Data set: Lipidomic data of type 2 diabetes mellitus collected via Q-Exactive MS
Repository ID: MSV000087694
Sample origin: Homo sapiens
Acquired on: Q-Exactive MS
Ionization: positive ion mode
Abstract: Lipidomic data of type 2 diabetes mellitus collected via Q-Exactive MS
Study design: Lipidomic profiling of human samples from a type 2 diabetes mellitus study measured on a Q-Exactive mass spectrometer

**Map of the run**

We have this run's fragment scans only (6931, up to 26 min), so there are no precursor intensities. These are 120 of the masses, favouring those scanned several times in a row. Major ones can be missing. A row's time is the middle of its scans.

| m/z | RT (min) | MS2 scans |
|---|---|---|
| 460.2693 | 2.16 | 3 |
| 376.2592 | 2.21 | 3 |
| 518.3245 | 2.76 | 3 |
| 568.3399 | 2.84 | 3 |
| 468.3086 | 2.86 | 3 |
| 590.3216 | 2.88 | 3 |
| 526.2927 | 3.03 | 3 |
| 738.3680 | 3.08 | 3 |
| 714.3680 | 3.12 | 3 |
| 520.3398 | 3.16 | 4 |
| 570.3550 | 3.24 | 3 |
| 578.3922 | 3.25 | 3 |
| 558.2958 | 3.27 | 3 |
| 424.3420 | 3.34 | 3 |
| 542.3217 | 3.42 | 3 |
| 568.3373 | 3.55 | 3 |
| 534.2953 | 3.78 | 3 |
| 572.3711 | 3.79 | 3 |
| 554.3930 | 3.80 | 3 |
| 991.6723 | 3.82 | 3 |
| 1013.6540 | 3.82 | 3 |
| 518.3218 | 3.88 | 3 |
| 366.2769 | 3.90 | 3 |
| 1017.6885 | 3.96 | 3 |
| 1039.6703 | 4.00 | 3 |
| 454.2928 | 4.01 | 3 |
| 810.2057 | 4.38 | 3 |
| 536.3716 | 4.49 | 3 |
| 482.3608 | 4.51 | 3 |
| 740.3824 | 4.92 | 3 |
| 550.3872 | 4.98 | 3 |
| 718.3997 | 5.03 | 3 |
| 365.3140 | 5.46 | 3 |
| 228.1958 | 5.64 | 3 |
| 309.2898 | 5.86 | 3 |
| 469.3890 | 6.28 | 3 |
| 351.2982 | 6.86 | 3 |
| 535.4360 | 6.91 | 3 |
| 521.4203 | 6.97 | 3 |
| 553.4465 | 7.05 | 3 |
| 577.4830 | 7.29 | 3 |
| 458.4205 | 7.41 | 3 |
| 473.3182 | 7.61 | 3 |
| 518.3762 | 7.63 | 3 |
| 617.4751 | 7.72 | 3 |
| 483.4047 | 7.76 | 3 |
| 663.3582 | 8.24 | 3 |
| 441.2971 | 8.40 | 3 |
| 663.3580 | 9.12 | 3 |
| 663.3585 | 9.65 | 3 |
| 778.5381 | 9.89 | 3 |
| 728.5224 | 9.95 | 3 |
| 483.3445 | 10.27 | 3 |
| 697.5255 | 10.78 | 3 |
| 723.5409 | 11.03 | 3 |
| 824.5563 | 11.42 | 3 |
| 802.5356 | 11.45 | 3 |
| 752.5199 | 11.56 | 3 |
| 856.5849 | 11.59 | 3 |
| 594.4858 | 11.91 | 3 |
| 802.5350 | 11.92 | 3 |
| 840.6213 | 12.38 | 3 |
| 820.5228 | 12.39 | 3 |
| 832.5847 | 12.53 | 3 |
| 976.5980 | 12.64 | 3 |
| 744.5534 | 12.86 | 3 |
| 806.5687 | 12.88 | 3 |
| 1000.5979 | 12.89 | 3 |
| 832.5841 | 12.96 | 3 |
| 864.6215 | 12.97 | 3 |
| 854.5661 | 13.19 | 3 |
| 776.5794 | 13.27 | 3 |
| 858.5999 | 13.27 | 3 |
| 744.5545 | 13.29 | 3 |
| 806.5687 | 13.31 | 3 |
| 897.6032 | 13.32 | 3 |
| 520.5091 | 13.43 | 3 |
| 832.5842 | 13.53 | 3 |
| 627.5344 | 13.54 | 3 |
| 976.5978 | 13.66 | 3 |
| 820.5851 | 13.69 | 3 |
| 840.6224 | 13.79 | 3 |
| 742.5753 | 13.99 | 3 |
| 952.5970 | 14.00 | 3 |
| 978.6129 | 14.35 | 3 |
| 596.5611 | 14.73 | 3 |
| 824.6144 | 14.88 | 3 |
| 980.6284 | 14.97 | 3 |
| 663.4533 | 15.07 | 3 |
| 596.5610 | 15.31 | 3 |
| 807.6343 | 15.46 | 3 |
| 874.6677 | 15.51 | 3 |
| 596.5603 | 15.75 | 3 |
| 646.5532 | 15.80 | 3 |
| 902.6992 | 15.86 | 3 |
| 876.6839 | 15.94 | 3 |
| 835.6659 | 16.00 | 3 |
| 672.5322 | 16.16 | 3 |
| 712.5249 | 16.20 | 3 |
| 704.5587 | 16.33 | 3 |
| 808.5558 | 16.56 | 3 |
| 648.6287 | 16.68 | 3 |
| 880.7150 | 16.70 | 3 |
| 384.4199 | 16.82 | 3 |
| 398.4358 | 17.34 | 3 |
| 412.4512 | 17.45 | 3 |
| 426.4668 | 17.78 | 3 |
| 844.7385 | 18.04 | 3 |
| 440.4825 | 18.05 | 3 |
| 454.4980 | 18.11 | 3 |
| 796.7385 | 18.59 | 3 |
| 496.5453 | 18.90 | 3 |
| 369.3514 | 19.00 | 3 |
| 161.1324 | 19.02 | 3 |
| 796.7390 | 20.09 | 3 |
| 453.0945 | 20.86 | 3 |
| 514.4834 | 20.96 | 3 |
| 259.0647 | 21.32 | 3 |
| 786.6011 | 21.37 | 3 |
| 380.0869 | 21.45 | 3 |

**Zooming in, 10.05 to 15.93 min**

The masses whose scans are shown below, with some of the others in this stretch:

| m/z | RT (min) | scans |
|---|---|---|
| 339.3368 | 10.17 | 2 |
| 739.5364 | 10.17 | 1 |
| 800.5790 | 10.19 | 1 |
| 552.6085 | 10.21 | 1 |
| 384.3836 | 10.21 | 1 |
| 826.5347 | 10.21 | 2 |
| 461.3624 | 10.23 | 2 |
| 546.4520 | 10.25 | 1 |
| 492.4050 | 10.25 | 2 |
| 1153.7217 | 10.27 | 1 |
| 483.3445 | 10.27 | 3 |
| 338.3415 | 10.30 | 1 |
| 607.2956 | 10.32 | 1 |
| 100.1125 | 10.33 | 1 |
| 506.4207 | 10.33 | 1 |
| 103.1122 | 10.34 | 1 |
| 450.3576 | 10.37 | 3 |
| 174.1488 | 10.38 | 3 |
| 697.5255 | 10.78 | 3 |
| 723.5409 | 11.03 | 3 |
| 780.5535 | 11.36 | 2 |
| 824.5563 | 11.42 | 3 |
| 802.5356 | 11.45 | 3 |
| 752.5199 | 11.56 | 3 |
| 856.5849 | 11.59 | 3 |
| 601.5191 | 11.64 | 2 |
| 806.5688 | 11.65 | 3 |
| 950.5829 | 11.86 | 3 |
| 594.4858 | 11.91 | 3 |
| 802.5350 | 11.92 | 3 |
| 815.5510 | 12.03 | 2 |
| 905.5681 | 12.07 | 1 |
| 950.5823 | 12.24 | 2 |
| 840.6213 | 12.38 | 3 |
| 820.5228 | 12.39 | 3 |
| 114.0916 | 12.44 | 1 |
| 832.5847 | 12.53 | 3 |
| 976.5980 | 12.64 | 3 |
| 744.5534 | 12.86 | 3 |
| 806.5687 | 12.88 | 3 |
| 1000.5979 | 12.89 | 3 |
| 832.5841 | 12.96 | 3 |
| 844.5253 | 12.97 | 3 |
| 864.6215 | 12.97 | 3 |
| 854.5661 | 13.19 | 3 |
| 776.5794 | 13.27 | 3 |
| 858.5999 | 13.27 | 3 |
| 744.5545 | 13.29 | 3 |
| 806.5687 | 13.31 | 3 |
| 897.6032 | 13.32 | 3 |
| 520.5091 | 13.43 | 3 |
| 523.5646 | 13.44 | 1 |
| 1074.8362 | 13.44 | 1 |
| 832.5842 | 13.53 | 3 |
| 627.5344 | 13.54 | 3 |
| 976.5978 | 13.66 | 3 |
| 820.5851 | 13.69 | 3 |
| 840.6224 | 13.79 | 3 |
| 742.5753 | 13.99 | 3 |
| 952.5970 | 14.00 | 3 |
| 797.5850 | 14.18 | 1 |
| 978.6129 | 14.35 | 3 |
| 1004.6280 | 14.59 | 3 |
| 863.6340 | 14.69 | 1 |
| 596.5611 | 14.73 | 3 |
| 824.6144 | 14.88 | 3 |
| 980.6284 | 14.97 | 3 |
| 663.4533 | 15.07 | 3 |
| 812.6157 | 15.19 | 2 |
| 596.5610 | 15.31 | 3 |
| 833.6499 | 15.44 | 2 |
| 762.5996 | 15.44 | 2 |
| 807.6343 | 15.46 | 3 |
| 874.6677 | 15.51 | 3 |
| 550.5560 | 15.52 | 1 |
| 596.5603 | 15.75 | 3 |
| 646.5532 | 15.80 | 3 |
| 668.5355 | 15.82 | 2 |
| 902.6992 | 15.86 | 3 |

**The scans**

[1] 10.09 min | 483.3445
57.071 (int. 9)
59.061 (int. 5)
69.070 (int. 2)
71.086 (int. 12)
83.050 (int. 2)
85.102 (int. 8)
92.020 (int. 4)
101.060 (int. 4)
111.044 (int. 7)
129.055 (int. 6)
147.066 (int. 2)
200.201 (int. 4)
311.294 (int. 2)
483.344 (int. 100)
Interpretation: Ion C29H48NaO4+, likely [M+Na]+ of C29H48O4; structure open. Estimated probability 0.87. Class: Benzene and substituted derivatives. Another ion of the same compound would help confirm this.
Assigned peaks:
- m/z 57.071 C4H9+
- m/z 69.070 C5H9+
- m/z 71.086 C5H11+
- m/z 83.050 C5H7O+
- m/z 85.102 C6H13+
- m/z 101.060 C5H9O2+
- m/z 111.044 C6H7O2+
- m/z 129.055 C6H9O3+
- m/z 147.066 C6H11O4+
- m/z 483.344 C29H48NaO4+ precursor

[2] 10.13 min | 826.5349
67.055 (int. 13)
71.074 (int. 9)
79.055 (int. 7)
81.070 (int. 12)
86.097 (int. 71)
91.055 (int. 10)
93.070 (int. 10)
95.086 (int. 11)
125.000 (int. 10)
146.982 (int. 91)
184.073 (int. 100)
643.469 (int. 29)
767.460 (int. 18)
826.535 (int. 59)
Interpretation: Ion formula probably C46H78NNaO8P+. Estimated probability 0.84. Class: Glycerophospholipids.
Assigned peaks:
- m/z 67.055 C5H7+
- m/z 79.055 C6H7+
- m/z 81.070 C6H9+
- m/z 86.097 C5H12N+
- m/z 91.055 C7H7+
- m/z 93.070 C7H9+
- m/z 95.086 C7H11+
- m/z 146.982 C2H5NaO4P+
- m/z 643.469 C34H69NaO7P+
- m/z 826.535 C46H78NNaO8P+ precursor

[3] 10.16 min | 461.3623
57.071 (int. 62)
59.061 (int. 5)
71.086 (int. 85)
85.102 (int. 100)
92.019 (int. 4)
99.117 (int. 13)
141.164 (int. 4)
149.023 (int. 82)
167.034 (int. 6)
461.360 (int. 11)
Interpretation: Tentatively CC(C)CCCCCCCCOC(=O)c1ccccc1C(=O)OCCCCCCCC(C)C or a related isomer (C29H48O4, [M+H]+). Estimated probability 0.51. Class: Benzene and substituted derivatives.
Assigned peaks:
- m/z 57.071 C4H9+
- m/z 71.086 C5H11+
- m/z 85.102 C6H13+
- m/z 99.117 C7H15+
- m/z 149.023 C8H5O3+
- m/z 167.034 C8H7O4+
- m/z 461.360 C29H49O4+ precursor
Possible structures for C29H48O4 [M+H]+ (probability):
- CC(C)CCCCCCCCOC(=O)c1ccccc1C(=O)OCCCCCCCC(C)C: 16%
- 1-O-decyl 2-O-undecyl benzene-1,2-dicarboxylate, CCCCCCCCCCCOC(=O)c1ccccc1C(=O)OCCCCCCCCCC: 8%
- CC(C)CCCCCCCCCCOC(=O)c1ccccc1C(=O)OCCCCCC(C)C: 5%
- 1-O-decyl 2-O-(9-methyldecyl) benzene-1,2-dicarboxylate, CCCCCCCCCCOC(=O)c1ccccc1C(=O)OCCCCCCCCC(C)C: 4%
- 2-O-(8-methylnonyl) 1-O-undecyl benzene-1,2-dicarboxylate, CCCCCCCCCCCOC(=O)c1ccccc1C(=O)OCCCCCCCC(C)C: 3%
- other: 64%

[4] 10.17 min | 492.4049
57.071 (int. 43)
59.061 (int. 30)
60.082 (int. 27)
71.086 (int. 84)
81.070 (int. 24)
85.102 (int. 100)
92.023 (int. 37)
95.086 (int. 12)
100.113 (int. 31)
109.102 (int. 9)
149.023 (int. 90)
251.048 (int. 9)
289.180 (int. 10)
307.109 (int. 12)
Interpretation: Ion formula probably C30H54NO4+. Estimated probability 0.82. Class: Benzene and substituted derivatives.
Assigned peaks:
- m/z 57.071 C4H9+
- m/z 71.086 C5H11+
- m/z 81.070 C6H9+
- m/z 85.102 C6H13+
- m/z 95.086 C7H11+
- m/z 109.102 C8H13+
- m/z 149.023 C8H5O3+

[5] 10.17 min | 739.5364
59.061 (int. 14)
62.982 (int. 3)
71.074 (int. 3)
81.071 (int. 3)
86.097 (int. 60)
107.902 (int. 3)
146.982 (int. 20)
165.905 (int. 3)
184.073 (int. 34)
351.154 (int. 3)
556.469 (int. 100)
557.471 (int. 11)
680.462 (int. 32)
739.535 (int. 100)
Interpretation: The ion is C39H77N2NaO7P+.

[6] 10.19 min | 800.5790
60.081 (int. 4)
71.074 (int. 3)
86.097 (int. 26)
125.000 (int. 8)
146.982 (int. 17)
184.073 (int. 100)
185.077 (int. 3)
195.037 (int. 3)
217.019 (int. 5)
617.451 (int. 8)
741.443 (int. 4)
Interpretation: Ion formula probably C44H83NO9P+. Estimated probability 0.88. Class: Glycerophospholipids.
Assigned peaks:
- m/z 60.081 C3H10N+
- m/z 86.097 C5H12N+
- m/z 125.000 C2H6O4P+
- m/z 184.073 C5H15NO4P+

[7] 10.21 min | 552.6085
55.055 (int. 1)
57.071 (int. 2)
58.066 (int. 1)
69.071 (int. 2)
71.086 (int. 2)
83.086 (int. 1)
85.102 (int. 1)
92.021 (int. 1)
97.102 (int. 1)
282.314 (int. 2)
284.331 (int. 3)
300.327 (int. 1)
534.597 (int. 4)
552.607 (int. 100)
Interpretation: Ion C37H78NO+, likely [M+H]+ of C37H77NO; structure open. Estimated probability 0.86.
Assigned peaks:
- m/z 55.055 C4H7+
- m/z 57.071 C4H9+
- m/z 58.066 C3H8N+
- m/z 69.071 C5H9+
- m/z 71.086 C5H11+
- m/z 83.086 C6H11+
- m/z 85.102 C6H13+
- m/z 97.102 C7H13+
- m/z 300.327 C19H42NO+
- m/z 534.597 C37H76N+ (loss of H2O)
- m/z 552.607 C37H78NO+ precursor
Possible structures for C37H77NO [M+H]+ (probability):
- CCCCCCCCCCCCCCCCCCN(C)CC(O)CCCCCCCCCCCCCCCC (in silico): 12%
- other: 88%

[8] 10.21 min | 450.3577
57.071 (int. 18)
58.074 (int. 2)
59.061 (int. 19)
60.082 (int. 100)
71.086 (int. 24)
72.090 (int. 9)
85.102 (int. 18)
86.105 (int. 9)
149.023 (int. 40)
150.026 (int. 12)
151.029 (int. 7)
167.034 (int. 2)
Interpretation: Ion formula probably C27H48NO4+. Another ion of the same compound would help confirm this. Estimated probability 0.83.
Assigned peaks:
- m/z 57.071 C4H9+
- m/z 71.086 C5H11+
- m/z 85.102 C6H13+
- m/z 149.023 C8H5O3+

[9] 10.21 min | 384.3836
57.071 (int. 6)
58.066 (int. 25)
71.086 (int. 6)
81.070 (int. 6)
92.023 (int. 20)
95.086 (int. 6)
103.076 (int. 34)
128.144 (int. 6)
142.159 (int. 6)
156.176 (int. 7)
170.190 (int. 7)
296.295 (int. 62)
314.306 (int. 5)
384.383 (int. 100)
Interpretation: The ion is C24H50NO2+.

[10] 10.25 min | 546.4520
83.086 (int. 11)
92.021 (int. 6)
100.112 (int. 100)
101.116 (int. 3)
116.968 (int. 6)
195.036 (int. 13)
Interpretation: Ranked ion formulas (unconfirmed): C34H60NO4+, score 0.61. Under C34H60NO4+: assigned ions: 100.112 C6H14N+, 83.086 C6H11+.

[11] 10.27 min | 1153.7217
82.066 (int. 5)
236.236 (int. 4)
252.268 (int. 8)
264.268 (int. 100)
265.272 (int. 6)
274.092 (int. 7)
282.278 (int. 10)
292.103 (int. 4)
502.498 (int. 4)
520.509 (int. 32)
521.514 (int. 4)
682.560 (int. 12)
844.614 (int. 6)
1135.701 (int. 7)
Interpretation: The ion is C57H105N2O21+.

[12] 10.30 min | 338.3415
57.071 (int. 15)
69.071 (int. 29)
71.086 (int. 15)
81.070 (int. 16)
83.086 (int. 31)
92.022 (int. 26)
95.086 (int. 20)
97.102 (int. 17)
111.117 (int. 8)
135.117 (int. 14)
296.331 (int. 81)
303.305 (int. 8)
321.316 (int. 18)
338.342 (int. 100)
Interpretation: Ion C22H44NO+, likely [M+H]+ of C22H43NO; structure open. Estimated probability 0.75.
Assigned peaks:
- m/z 57.071 C4H9+
- m/z 69.071 C5H9+
- m/z 71.086 C5H11+
- m/z 81.070 C6H9+
- m/z 83.086 C6H11+
- m/z 95.086 C7H11+
- m/z 97.102 C7H13+
- m/z 111.117 C8H15+
- m/z 135.117 C10H15+
- m/z 296.331 C20H42N+ (loss of C2H2O)
- m/z 303.305 C22H39+ (loss of H2O + NH3)
- m/z 321.316 C22H41O+ (loss of NH3)
- m/z 338.342 C22H44NO+ precursor

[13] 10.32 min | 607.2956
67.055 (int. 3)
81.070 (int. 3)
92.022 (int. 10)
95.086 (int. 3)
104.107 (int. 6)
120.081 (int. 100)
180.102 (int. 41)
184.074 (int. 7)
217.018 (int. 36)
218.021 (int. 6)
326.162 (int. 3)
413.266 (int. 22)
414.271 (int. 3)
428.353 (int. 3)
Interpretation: Fragments with one fitting formula: 120.081 C8H10N+, 104.107 C5H14NO+. Commonly read as 120.081 (phenylalanine immonium), though other structures fit.

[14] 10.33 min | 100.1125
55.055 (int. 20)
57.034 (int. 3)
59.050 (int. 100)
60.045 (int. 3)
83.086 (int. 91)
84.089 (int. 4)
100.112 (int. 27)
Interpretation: The ion is C6H14N+. Estimated probability 0.97.
Assigned peaks:
- m/z 55.055 C4H7+ (loss of C2H7N)
- m/z 83.086 C6H11+ (loss of NH3)
- m/z 100.112 C6H14N+ precursor

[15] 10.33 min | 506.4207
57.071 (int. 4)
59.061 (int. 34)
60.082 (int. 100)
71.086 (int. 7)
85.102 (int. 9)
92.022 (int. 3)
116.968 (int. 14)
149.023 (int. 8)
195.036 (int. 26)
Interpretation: Ion formula probably C31H56NO4+. The call may need more than this one scan. Estimated probability 0.51.
Assigned peaks:
- m/z 57.071 C4H9+
- m/z 71.086 C5H11+
- m/z 85.102 C6H13+
- m/z 149.023 C8H5O3+

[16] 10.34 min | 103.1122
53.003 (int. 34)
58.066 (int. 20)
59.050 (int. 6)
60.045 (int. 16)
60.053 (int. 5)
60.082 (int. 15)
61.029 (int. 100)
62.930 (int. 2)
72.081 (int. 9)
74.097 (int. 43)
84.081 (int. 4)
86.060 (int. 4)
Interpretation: Fragments with one fitting formula: 74.097 C4H12N+, 72.081 C4H10N+, 59.050 C3H7O+.

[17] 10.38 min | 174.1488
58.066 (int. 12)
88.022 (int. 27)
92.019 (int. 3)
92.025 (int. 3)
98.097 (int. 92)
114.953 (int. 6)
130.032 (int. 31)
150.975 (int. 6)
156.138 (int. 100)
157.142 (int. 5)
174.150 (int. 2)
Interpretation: The ion is C9H20NO2+. Estimated probability 1.00.
Assigned peaks:
- m/z 58.066 C3H8N+
- m/z 98.097 C6H12N+ (loss of C3H8O2)
- m/z 156.138 C9H18NO+ (loss of H2O)
- m/z 174.150 C9H20NO2+ precursor

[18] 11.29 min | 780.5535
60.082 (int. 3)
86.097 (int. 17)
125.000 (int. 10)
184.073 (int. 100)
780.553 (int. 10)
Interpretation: Fragments are those of a phosphatidylcholine. Mass fits PC 36:5, C44H78NO8P, as [M+H]+.
Assigned peaks:
- m/z 86.097 C5H12N+
- m/z 125.000 C2H6O4P+
- m/z 184.073 C5H15NO4P+
- m/z 780.553 C44H79NO8P+ precursor

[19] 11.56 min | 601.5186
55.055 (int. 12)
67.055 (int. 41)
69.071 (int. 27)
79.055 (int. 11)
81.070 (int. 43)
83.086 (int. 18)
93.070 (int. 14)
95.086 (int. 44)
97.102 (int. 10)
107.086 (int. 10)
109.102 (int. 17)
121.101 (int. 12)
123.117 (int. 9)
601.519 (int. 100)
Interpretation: The ion is C39H69O4+. Estimated probability 0.99. Class: Glycerolipids.
Assigned peaks:
- m/z 55.055 C4H7+
- m/z 67.055 C5H7+
- m/z 69.071 C5H9+
- m/z 79.055 C6H7+
- m/z 81.070 C6H9+
- m/z 83.086 C6H11+
- m/z 93.070 C7H9+
- m/z 95.086 C7H11+
- m/z 97.102 C7H13+
- m/z 107.086 C8H11+
- m/z 109.102 C8H13+
- m/z 121.101 C9H13+
- m/z 123.117 C9H15+
- m/z 601.519 C39H69O4+ precursor

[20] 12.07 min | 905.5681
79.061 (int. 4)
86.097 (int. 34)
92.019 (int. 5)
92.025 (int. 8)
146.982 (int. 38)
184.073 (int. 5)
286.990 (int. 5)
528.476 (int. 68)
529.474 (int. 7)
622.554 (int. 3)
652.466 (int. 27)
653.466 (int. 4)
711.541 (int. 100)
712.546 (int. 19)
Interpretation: Fragments with one fitting formula: 92.025 C4H2N3+, 86.097 C5H12N+.

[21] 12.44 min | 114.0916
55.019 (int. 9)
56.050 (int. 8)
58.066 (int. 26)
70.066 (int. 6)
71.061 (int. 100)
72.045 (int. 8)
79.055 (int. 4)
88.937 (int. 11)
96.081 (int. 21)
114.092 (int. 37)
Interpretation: Ion C6H12NO+, likely [M+H]+ of C6H11NO; structure open.

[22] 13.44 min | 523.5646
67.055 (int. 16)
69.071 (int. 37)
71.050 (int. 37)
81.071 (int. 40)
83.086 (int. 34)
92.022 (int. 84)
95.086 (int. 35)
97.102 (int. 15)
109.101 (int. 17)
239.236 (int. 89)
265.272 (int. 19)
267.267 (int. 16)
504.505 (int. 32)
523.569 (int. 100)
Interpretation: Fragments with one fitting formula: 109.101 C8H13+, 97.102 C7H13+, 95.086 C7H11+, 83.086 C6H11+, 81.071 C6H9+, 71.050 C4H7O+, 69.071 C5H9+.

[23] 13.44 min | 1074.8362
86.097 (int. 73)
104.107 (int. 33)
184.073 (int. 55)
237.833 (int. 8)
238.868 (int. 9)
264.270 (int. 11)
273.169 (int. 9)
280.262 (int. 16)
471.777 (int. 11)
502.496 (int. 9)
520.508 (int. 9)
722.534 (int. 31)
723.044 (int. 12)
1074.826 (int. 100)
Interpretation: Fragments with one fitting formula: 104.107 C5H14NO+, 86.097 C5H12N+. Commonly read as 104.107 (choline), though other structures fit.

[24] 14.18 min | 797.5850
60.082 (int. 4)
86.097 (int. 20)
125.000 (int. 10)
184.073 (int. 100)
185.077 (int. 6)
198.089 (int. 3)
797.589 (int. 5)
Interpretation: Ion formula probably C45H83NO8P+.

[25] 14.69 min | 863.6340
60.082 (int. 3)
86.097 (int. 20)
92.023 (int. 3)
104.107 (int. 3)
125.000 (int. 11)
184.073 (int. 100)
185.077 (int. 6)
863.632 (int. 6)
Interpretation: A weak lead: PC 42:6, C50H88NO8P, [M+H]+. What was isolated is the M+1 isotope of that ion. Estimated probability 0.67.

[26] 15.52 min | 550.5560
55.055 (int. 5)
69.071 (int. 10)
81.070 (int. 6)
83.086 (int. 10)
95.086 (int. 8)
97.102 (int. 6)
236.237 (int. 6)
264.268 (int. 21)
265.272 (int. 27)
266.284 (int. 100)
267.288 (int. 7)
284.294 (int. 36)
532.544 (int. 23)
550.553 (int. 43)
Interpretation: The ion is C36H72NO2+.

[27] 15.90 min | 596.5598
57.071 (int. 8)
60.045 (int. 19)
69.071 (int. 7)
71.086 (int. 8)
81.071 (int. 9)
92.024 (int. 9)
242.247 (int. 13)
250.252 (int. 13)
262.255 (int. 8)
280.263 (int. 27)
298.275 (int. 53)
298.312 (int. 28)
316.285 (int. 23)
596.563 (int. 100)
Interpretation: Ion formula probably C37H74NO4+. Estimated probability 0.76.
Assigned peaks:
- m/z 57.071 C4H9+
- m/z 60.045 C2H6NO+
- m/z 69.071 C5H9+
- m/z 71.086 C5H11+
- m/z 81.071 C6H9+
- m/z 262.255 C18H32N+
- m/z 298.275 C18H36NO2+
- m/z 298.312 C19H40NO+
- m/z 316.285 C18H38NO3+
- m/z 596.563 C37H74NO4+ precursor

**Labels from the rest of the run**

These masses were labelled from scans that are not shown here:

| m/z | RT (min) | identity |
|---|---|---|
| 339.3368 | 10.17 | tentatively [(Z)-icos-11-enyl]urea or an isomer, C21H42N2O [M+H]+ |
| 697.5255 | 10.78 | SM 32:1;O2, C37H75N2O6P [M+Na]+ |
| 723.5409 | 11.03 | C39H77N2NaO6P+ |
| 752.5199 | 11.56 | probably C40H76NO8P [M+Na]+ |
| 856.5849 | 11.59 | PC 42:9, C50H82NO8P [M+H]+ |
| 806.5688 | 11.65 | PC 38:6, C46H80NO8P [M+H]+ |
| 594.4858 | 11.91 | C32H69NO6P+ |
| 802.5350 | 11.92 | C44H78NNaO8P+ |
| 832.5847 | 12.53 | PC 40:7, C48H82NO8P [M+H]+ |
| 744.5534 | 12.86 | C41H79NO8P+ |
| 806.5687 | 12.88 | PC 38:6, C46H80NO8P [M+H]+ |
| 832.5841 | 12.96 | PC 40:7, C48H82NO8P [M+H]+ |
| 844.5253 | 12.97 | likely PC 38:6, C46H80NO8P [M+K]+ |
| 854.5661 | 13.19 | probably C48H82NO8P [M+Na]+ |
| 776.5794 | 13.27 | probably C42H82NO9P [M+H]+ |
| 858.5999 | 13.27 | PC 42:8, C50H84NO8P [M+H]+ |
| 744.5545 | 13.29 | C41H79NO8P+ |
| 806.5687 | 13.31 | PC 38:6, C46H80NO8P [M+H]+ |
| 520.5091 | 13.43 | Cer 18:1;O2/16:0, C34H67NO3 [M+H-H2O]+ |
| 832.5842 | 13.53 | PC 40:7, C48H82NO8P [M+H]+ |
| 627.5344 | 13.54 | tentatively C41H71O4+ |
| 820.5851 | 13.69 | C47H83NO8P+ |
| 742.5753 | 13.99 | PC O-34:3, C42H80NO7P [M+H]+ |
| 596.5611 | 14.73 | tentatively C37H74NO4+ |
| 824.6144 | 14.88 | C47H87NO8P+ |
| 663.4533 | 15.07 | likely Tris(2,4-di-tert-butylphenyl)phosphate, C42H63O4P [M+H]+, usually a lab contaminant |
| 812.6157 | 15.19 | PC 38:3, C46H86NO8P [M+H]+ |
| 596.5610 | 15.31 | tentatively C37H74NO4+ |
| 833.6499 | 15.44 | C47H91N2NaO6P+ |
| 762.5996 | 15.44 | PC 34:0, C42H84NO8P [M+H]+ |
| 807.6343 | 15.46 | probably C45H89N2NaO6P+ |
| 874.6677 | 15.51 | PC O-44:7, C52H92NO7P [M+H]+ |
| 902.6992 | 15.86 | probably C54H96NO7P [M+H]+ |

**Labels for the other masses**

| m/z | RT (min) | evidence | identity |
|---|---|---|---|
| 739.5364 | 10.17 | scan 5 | probably C39H77N2NaO7P+ |
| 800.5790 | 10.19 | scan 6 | tentatively C44H83NO9P+ |
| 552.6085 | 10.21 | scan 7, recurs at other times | probably C37H77NO [M+H]+ (perhaps background, or a peak's tail) |
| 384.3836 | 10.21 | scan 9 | probably C24H50NO2+ |
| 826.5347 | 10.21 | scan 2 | tentatively C46H78NNaO8P+ |
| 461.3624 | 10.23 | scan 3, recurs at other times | tentatively CC(C)CCCCCCCCOC(=O)c1ccccc1C(=O)OCCCCCCCC(C)C or an isomer, C29H48O4 [M+H]+, usually a lab contaminant (perhaps background, or a peak's tail) |
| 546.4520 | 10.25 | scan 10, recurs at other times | unknown (perhaps background, or a peak's tail) |
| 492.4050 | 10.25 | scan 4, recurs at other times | tentatively C30H54NO4+ (perhaps background, or a peak's tail) |
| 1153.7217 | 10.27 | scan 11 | probably C57H105N2O21+ |
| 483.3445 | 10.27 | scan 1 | probably C29H48O4 [M+Na]+ |
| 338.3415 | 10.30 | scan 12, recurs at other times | probably C22H43NO [M+H]+ (perhaps background, or a peak's tail) |
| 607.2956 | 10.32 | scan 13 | unknown |
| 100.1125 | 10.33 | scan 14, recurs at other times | C6H14N+ (perhaps background, or a peak's tail) |
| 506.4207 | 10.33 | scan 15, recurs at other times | tentatively C31H56NO4+ (perhaps background, or a peak's tail) |
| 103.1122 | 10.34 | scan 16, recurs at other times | unknown (perhaps background, or a peak's tail) |
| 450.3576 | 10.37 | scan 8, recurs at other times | tentatively C27H48NO4+ (perhaps background, or a peak's tail) |
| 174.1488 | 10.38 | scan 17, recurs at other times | C9H20NO2+ (perhaps background, or a peak's tail) |
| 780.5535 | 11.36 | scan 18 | PC 36:5, C44H78NO8P [M+H]+ |
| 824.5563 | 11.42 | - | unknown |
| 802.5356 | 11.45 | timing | probably [M+Na]+ of the molecule that gives 780.5535 (PC 36:5) |
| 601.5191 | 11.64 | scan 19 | C39H69O4+ |
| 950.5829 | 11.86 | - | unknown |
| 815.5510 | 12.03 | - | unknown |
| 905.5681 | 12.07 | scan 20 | unknown |
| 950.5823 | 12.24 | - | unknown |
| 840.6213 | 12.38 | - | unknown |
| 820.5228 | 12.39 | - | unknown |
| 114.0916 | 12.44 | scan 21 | probably C6H11NO [M+H]+ |
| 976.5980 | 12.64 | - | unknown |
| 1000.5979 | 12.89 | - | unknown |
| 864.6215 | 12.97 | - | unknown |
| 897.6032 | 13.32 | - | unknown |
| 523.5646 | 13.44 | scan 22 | unknown |
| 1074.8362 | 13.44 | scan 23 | unknown |
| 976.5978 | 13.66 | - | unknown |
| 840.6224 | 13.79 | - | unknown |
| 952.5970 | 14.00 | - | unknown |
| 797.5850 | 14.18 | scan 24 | perhaps an isotope peak of C45H83NO8P+ |
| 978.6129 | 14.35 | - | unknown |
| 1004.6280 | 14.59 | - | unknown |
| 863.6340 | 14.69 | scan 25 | perhaps an isotope peak of C50H89NO8P+ |
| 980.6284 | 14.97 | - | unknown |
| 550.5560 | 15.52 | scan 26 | probably C36H72NO2+ |
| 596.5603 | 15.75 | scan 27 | tentatively C37H74NO4+ |
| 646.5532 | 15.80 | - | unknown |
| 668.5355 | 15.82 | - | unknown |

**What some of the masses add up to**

- At 11.36 min, 2 masses probably come from one molecule, PC 36:5 (C44H78NO8P): 780.5535 [M+H]+ and 802.5356 [M+Na]+.